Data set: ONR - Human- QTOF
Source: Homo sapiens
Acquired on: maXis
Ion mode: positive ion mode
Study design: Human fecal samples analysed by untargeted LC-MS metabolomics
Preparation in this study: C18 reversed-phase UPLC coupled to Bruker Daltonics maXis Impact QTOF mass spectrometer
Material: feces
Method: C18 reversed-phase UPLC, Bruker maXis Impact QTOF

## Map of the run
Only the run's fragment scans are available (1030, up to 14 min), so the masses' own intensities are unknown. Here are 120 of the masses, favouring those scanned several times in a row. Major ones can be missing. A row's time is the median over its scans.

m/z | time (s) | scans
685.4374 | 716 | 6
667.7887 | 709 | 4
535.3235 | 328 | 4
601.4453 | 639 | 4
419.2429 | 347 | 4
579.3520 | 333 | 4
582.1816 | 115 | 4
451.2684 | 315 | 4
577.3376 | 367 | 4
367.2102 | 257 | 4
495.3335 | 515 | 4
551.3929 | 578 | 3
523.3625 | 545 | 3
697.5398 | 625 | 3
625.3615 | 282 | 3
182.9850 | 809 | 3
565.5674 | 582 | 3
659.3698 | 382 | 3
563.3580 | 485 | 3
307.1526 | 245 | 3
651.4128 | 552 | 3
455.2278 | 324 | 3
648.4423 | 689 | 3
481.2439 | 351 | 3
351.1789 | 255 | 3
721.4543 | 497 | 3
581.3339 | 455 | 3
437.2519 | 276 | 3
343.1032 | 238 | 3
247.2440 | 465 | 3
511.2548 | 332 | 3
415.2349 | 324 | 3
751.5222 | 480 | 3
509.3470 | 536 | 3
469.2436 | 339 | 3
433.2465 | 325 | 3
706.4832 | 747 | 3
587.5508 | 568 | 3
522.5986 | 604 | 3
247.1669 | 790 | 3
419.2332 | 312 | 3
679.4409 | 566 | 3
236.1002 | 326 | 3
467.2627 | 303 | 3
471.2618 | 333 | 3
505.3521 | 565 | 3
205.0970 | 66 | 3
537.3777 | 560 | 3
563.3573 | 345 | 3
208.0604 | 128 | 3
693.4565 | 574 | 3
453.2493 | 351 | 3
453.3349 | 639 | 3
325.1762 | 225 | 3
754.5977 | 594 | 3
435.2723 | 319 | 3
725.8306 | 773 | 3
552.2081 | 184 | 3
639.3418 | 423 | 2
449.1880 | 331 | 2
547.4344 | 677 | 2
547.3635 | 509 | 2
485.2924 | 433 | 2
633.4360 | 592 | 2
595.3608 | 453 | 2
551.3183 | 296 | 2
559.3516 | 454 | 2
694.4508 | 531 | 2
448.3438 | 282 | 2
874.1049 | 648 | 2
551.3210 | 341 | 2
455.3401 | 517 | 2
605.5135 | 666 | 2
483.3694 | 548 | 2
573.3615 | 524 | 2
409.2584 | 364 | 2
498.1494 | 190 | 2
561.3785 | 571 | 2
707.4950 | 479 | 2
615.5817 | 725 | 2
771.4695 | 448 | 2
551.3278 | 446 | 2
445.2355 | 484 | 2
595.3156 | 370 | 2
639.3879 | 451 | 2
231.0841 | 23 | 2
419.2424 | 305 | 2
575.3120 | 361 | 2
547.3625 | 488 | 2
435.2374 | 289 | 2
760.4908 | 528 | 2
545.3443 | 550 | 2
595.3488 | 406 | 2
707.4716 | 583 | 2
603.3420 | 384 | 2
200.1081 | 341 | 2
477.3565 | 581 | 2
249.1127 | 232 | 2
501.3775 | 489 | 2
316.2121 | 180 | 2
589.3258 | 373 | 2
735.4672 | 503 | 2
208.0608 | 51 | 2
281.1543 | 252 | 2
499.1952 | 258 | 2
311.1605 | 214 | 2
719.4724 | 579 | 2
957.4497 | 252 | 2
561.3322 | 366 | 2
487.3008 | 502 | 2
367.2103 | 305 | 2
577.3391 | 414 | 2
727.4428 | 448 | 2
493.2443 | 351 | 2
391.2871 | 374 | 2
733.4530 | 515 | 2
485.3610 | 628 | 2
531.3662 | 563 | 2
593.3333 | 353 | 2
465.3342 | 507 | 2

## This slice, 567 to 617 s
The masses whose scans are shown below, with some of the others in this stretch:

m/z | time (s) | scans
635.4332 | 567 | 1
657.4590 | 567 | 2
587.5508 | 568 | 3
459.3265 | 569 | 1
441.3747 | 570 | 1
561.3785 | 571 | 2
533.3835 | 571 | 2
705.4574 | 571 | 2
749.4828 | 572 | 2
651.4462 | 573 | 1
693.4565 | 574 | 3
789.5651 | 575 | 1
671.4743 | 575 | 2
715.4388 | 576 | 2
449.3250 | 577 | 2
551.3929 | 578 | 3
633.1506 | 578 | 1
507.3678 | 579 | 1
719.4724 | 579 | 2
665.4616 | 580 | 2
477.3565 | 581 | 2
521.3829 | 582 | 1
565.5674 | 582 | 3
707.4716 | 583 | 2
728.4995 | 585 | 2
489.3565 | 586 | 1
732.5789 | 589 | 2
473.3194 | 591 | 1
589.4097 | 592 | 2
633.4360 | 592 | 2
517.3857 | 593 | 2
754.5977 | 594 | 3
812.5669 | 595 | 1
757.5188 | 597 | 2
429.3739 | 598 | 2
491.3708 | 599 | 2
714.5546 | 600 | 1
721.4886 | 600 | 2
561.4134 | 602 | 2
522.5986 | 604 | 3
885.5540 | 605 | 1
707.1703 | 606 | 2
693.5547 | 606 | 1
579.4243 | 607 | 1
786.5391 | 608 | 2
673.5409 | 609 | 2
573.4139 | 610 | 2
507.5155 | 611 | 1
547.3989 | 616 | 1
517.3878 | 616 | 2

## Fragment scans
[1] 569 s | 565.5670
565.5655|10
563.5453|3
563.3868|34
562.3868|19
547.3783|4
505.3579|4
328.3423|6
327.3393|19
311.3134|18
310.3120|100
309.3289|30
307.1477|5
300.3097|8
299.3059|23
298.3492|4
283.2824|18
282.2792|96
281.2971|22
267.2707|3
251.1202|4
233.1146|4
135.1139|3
Likely N-[2-(hexadecanoylamino)ethyl]octadecanamide, CCCCCCCCCCCCCCCCCC(=O)NCCNC(=O)CCCCCCCCCCCCCCC or a close isomer (C36H72N2O2, [M+H]+). Confidence 0.71.
Annotated peaks: 281.2971 = C18H37N2+; 282.2792 = C18H36NO+; 299.3059 = C18H39N2O+; 309.3289 = C20H41N2+; 310.3120 = C20H40NO+; 327.3393 = C20H43N2O+; 565.5655 = C36H73N2O2+ precursor

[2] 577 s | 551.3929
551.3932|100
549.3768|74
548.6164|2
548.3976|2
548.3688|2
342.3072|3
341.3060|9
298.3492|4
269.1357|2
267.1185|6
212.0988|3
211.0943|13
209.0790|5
Tentative composition C30H56NaO7+.

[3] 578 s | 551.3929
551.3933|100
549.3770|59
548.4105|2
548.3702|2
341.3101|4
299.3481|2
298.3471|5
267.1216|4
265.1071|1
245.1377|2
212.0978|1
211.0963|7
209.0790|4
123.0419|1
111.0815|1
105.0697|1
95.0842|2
Tentative composition C30H56NaO7+.

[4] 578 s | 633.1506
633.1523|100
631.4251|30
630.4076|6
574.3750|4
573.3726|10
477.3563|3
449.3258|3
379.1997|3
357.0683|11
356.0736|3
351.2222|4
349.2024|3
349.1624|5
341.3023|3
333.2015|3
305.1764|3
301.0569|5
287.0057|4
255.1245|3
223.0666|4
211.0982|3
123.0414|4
Likely siloxane background ion. A better scan would help confirm this. Confidence 0.92.

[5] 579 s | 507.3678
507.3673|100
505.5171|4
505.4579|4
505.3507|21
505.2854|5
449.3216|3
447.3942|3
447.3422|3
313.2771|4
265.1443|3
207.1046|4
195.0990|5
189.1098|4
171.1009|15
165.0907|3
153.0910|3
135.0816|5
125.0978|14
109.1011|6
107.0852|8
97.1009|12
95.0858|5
Tentative composition C28H52NaO6+. This ion alone may not settle the call. Confidence 0.62.
Annotated peaks: 95.0858 = C7H11+; 97.1009 = C7H13+; 109.1011 = C8H13+; 125.0978 = C8H13O+; 135.0816 = C9H11O+; 195.0990 = C9H16NaO3+; 207.1046 = C12H15O3+; 313.2771 = C19H37O3+; 447.3422 = C26H48NaO4+ (loss of C2H4O2); 449.3216 = C25H46NaO5+ (loss of C3H6O); 507.3673 = C28H52NaO6+ precursor

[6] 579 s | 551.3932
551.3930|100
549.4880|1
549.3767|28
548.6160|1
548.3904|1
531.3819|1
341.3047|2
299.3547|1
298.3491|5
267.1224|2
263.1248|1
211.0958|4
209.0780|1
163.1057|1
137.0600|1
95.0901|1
Tentative composition C30H56NaO7+.

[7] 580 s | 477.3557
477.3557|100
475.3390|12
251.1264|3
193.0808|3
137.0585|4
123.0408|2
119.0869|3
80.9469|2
Ranked ion formulas (unconfirmed): C24H49N2O7+, score 0.19. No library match.

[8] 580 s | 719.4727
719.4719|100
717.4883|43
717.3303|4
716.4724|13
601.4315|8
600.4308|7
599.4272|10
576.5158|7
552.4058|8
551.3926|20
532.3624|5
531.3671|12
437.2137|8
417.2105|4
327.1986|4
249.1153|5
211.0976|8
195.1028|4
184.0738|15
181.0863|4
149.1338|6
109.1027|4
Small ions: 149.1338 C11H17+, 109.1027 C8H13+. No formula scored well. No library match.

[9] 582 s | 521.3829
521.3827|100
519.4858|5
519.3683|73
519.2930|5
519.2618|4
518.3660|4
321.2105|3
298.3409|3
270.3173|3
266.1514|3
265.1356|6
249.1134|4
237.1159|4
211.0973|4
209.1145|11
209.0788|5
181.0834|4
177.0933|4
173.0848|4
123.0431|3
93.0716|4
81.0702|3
Tentative composition C29H54NaO6+. A better scan would help confirm this.

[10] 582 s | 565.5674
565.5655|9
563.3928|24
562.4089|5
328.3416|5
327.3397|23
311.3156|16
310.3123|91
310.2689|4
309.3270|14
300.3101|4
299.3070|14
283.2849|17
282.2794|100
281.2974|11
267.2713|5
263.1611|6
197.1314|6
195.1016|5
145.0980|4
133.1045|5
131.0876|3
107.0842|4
Likely N-[2-(hexadecanoylamino)ethyl]octadecanamide, CCCCCCCCCCCCCCCCCC(=O)NCCNC(=O)CCCCCCCCCCCCCCC or a close isomer (C36H72N2O2, [M+H]+). Confidence 0.71.
Annotated peaks: 107.0842 = C8H11+; 267.2713 = C18H35O+; 281.2974 = C18H37N2+; 282.2794 = C18H36NO+; 299.3070 = C18H39N2O+; 309.3270 = C20H41N2+; 310.3123 = C20H40NO+; 327.3397 = C20H43N2O+; 565.5655 = C36H73N2O2+ precursor

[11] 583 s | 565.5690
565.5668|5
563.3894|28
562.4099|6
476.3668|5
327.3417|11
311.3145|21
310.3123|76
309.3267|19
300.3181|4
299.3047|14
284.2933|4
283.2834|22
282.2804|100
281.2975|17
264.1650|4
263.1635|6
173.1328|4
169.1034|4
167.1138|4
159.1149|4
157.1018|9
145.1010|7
Tentatively N-[2-(hexadecanoylamino)ethyl]octadecanamide, CCCCCCCCCCCCCCCCCC(=O)NCCNC(=O)CCCCCCCCCCCCCCC or a related isomer (C36H72N2O2, [M+H]+). A better scan would help confirm this. Confidence 0.69.
Annotated peaks: 145.1010 = C11H13+; 157.1018 = C12H13+; 281.2975 = C18H37N2+; 282.2804 = C18H36NO+; 299.3047 = C18H39N2O+; 309.3267 = C20H41N2+; 310.3123 = C20H40NO+; 327.3417 = C20H43N2O+; 565.5668 = C36H73N2O2+ precursor

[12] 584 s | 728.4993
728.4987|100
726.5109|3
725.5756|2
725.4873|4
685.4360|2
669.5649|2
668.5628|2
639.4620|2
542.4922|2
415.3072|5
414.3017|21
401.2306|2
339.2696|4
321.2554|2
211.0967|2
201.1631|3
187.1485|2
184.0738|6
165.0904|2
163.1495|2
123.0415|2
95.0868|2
Small ions: 163.1495 C12H19+, 95.0868 C7H11+. No formula scored well. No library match.

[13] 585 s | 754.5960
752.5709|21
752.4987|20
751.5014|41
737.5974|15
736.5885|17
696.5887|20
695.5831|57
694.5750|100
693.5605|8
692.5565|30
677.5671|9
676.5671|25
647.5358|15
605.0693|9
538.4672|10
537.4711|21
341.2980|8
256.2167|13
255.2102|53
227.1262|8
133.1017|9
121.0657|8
Neutral losses: H2O to 736.5885, C2H4O2 to 694.5750. No formula scored well. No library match.

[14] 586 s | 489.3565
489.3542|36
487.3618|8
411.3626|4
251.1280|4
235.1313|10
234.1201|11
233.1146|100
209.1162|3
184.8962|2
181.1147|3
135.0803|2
C28H50NaO5+; most likely C28H50O5 as [M+Na]+. No structure assigned. Confidence 0.86.
Annotated peaks: 233.1146 = C12H18NaO3+; 411.3626 = C27H48NaO+ (loss of CH2O4); 489.3542 = C28H50NaO5+ precursor

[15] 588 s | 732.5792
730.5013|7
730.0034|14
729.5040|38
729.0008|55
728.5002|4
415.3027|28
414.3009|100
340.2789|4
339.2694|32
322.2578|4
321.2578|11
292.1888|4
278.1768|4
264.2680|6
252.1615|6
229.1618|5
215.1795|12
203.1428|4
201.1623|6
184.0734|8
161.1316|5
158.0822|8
C44H78NO7+; most likely C44H77NO7 as [M+H]+. No structure assigned. A better scan would help confirm this. Confidence 0.78.
Ranked candidates for C44H77NO7 [M+H]+: 0.12 CCCCCCC(O)CCCCCCCCCCC(=O)OC1CCC2(C)C(CCC3C2CC(O)C2(C)C(C(C)CCC(=O)NCC(=O)O)CCC32)C1 (in silico); 0.88 something else
Annotated peaks: 158.0822 = C7H12NO3+; 161.1316 = C12H17+; 201.1623 = C15H21+; 215.1795 = C16H23+; 229.1618 = C16H21O+; 252.1615 = C14H22NO3+; 264.2680 = C18H34N+; 321.2578 = C24H33+; 339.2694 = C24H35O+; 414.3009 = C26H40NO3+

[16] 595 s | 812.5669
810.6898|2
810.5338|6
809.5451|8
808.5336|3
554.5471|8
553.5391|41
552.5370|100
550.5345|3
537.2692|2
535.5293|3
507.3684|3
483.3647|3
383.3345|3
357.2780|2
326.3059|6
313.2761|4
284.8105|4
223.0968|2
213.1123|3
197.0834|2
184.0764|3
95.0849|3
C41H83NO12P+; most likely C41H82NO12P as [M+H]+. No structure assigned. Confidence 0.81.
Annotated peaks: 326.3059 = C20H40NO2+; 552.5370 = C35H70NO3+

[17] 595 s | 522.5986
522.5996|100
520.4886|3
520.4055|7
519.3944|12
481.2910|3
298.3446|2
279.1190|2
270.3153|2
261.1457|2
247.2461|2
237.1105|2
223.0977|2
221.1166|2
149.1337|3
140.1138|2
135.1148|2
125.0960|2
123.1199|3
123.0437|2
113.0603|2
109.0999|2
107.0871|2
Tentative composition C36H76N+. A better scan would help confirm this.

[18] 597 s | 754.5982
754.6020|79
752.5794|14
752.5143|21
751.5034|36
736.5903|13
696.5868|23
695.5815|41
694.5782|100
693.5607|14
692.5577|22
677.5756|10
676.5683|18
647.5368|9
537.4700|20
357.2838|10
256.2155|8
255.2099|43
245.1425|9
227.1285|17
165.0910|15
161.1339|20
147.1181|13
Tentative composition C47H80NO6+. Confidence 0.55.
Annotated peaks: 147.1181 = C11H15+; 161.1339 = C12H17+; 165.0910 = C10H13O2+; 227.1285 = C12H19O4+; 255.2099 = C19H27+; 357.2838 = C24H37O2+; 537.4700 = C37H61O2+; 647.5368 = C44H71O3+; 676.5683 = C45H74NO3+ (loss of C2H6O3); 677.5756 = C42H77O6+ (loss of C5H3N); 692.5577 = C45H74NO4+ (loss of C2H6O2); 694.5782 = C45H76NO4+ (loss of C2H4O2); 696.5868 = C45H78NO4+ (loss of C2H2O2); 736.5903 = C47H78NO5+ (loss of H2O); 754.6020 = C47H80NO6+ precursor

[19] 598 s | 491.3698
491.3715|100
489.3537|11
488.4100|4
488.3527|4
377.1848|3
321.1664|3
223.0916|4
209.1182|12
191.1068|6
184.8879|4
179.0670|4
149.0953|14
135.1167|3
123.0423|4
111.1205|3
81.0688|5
Tentative composition C30H51O5+. A better scan would help confirm this.

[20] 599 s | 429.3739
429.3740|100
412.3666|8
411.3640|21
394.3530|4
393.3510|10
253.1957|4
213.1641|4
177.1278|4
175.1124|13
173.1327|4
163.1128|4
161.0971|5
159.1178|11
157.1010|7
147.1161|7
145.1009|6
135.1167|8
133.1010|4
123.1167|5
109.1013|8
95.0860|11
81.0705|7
Tentatively CCC(CCC(C)C1CCC2C3C(=O)C=C4CC(O)CCC4(C)C3CCC12C)C(C)C or a related isomer (C29H48O2, [M+H]+). Confidence 0.51. Class: Steroids and steroid derivatives.
Ranked candidates for C29H48O2 [M+H]+: 0.24 CCC(CCC(C)C1CCC2C3C(=O)C=C4CC(O)CCC4(C)C3CCC12C)C(C)C; 0.10 6alpha-hydroxystigmast-4-en-3-one, CCC(CCC(C)C1CCC2C3CC(O)C4=CC(=O)CCC4(C)C3CCC12C)C(C)C; 0.05 CCC(CCC(C)C1CCC2C3C(C=O)=C4CC(O)CCC4(C)C3CCC12C)C(C)C; 0.61 something else
Annotated peaks: 81.0705 = C6H9+; 95.0860 = C7H11+; 109.1013 = C8H13+; 123.1167 = C9H15+; 133.1010 = C10H13+; 135.1167 = C10H15+; 145.1009 = C11H13+; 147.1161 = C11H15+; 157.1010 = C12H13+; 159.1178 = C12H15+; 161.0971 = C11H13O+; 163.1128 = C11H15O+; 173.1327 = C13H17+; 175.1124 = C12H15O+; 177.1278 = C12H17O+; 213.1641 = C16H21+; 393.3510 = C29H45+ (loss of 2 H2O); 411.3640 = C29H47O+ (loss of H2O); 429.3740 = C29H49O2+ precursor

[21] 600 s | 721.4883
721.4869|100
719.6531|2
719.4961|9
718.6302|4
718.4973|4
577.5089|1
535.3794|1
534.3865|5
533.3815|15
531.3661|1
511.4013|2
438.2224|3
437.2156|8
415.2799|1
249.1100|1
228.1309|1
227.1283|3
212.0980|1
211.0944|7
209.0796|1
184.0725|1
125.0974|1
Tentative composition C39H70NaO10+.
Annotated peaks: 125.0974 = C8H13O+; 211.0944 = C9H16NaO4+; 415.2799 = C24H40NaO4+; 437.2156 = C21H34NaO8+; 531.3661 = C30H52NaO6+; 721.4869 = C39H70NaO10+ precursor

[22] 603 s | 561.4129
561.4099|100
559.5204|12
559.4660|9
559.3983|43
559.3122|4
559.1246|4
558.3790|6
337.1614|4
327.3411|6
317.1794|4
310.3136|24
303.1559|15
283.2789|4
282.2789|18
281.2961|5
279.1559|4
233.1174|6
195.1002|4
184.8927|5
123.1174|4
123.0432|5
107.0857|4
Ranked ion formulas (unconfirmed): C29H57N2O8+, score 0.13. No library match.

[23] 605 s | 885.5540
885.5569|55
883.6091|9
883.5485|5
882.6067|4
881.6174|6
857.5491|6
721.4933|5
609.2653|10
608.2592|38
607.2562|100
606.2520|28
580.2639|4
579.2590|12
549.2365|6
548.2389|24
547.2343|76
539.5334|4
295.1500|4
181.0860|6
C55H73N4O6+; most likely C55H72N4O6 as [M+H]+. No structure assigned. Confidence 0.89. Class: Tetrapyrroles and derivatives.
Annotated peaks: 181.0860 = C10H13O3+; 295.1500 = C23H19+; 547.2343 = C33H31N4O4+; 579.2590 = C34H35N4O5+; 607.2562 = C35H35N4O6+; 885.5569 = C55H73N4O6+ precursor

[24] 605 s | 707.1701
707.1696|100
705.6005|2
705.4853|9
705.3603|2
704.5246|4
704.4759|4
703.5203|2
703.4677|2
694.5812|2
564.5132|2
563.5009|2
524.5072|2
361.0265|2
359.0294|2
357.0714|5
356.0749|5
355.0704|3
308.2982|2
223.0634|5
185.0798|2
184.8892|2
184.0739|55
Ranked ion formulas (unconfirmed): C28H35O21+, score 0.26. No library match.

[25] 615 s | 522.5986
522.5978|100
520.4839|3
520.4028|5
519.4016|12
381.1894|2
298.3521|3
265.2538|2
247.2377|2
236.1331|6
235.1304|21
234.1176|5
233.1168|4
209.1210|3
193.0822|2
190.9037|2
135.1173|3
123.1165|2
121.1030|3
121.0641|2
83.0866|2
Tentative composition C36H76N+. A better scan would help confirm this.

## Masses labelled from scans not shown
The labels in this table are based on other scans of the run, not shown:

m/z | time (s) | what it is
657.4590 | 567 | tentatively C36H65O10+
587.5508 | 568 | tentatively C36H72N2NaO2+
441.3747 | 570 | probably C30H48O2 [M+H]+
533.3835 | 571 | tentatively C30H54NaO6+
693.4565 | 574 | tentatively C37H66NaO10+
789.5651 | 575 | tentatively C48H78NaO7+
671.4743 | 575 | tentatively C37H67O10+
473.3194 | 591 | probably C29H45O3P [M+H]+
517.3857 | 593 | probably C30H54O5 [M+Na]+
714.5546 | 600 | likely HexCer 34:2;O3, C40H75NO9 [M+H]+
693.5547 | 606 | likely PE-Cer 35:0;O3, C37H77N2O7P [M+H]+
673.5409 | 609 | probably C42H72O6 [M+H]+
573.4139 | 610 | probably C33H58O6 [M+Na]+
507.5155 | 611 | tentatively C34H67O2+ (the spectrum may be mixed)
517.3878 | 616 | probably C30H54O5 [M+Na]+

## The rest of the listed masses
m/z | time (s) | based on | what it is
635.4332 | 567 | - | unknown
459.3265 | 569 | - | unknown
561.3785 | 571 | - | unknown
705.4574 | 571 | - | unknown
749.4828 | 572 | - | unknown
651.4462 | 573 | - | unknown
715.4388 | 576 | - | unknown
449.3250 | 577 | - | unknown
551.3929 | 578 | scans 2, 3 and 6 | tentatively C30H56NaO7+
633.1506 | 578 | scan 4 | probably a siloxane background ion
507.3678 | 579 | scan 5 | tentatively C28H52NaO6+
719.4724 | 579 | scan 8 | unknown
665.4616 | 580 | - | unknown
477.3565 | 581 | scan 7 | unknown
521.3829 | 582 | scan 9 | tentatively C29H54NaO6+
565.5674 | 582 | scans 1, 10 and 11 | likely N-[2-(hexadecanoylamino)ethyl]octadecanamide or an isomer, C36H72N2O2 [M+H]+, usually a lab contaminant
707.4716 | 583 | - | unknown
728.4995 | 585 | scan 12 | unknown
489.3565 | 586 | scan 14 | probably C28H50O5 [M+Na]+
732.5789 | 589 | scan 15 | probably C44H77NO7 [M+H]+
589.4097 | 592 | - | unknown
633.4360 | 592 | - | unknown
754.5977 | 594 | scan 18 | tentatively C47H80NO6+
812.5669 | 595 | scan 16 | probably C41H82NO12P [M+H]+
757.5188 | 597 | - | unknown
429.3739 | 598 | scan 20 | tentatively CCC(CCC(C)C1CCC2C3C(=O)C=C4CC(O)CCC4(C)C3CCC12C)C(C)C or an isomer, C29H48O2 [M+H]+
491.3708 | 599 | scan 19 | tentatively C30H51O5+
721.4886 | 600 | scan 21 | tentatively C39H70NaO10+
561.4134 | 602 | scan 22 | unknown
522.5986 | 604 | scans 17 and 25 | tentatively C36H76N+
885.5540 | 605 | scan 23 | probably C55H72N4O6 [M+H]+
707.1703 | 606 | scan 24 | unknown
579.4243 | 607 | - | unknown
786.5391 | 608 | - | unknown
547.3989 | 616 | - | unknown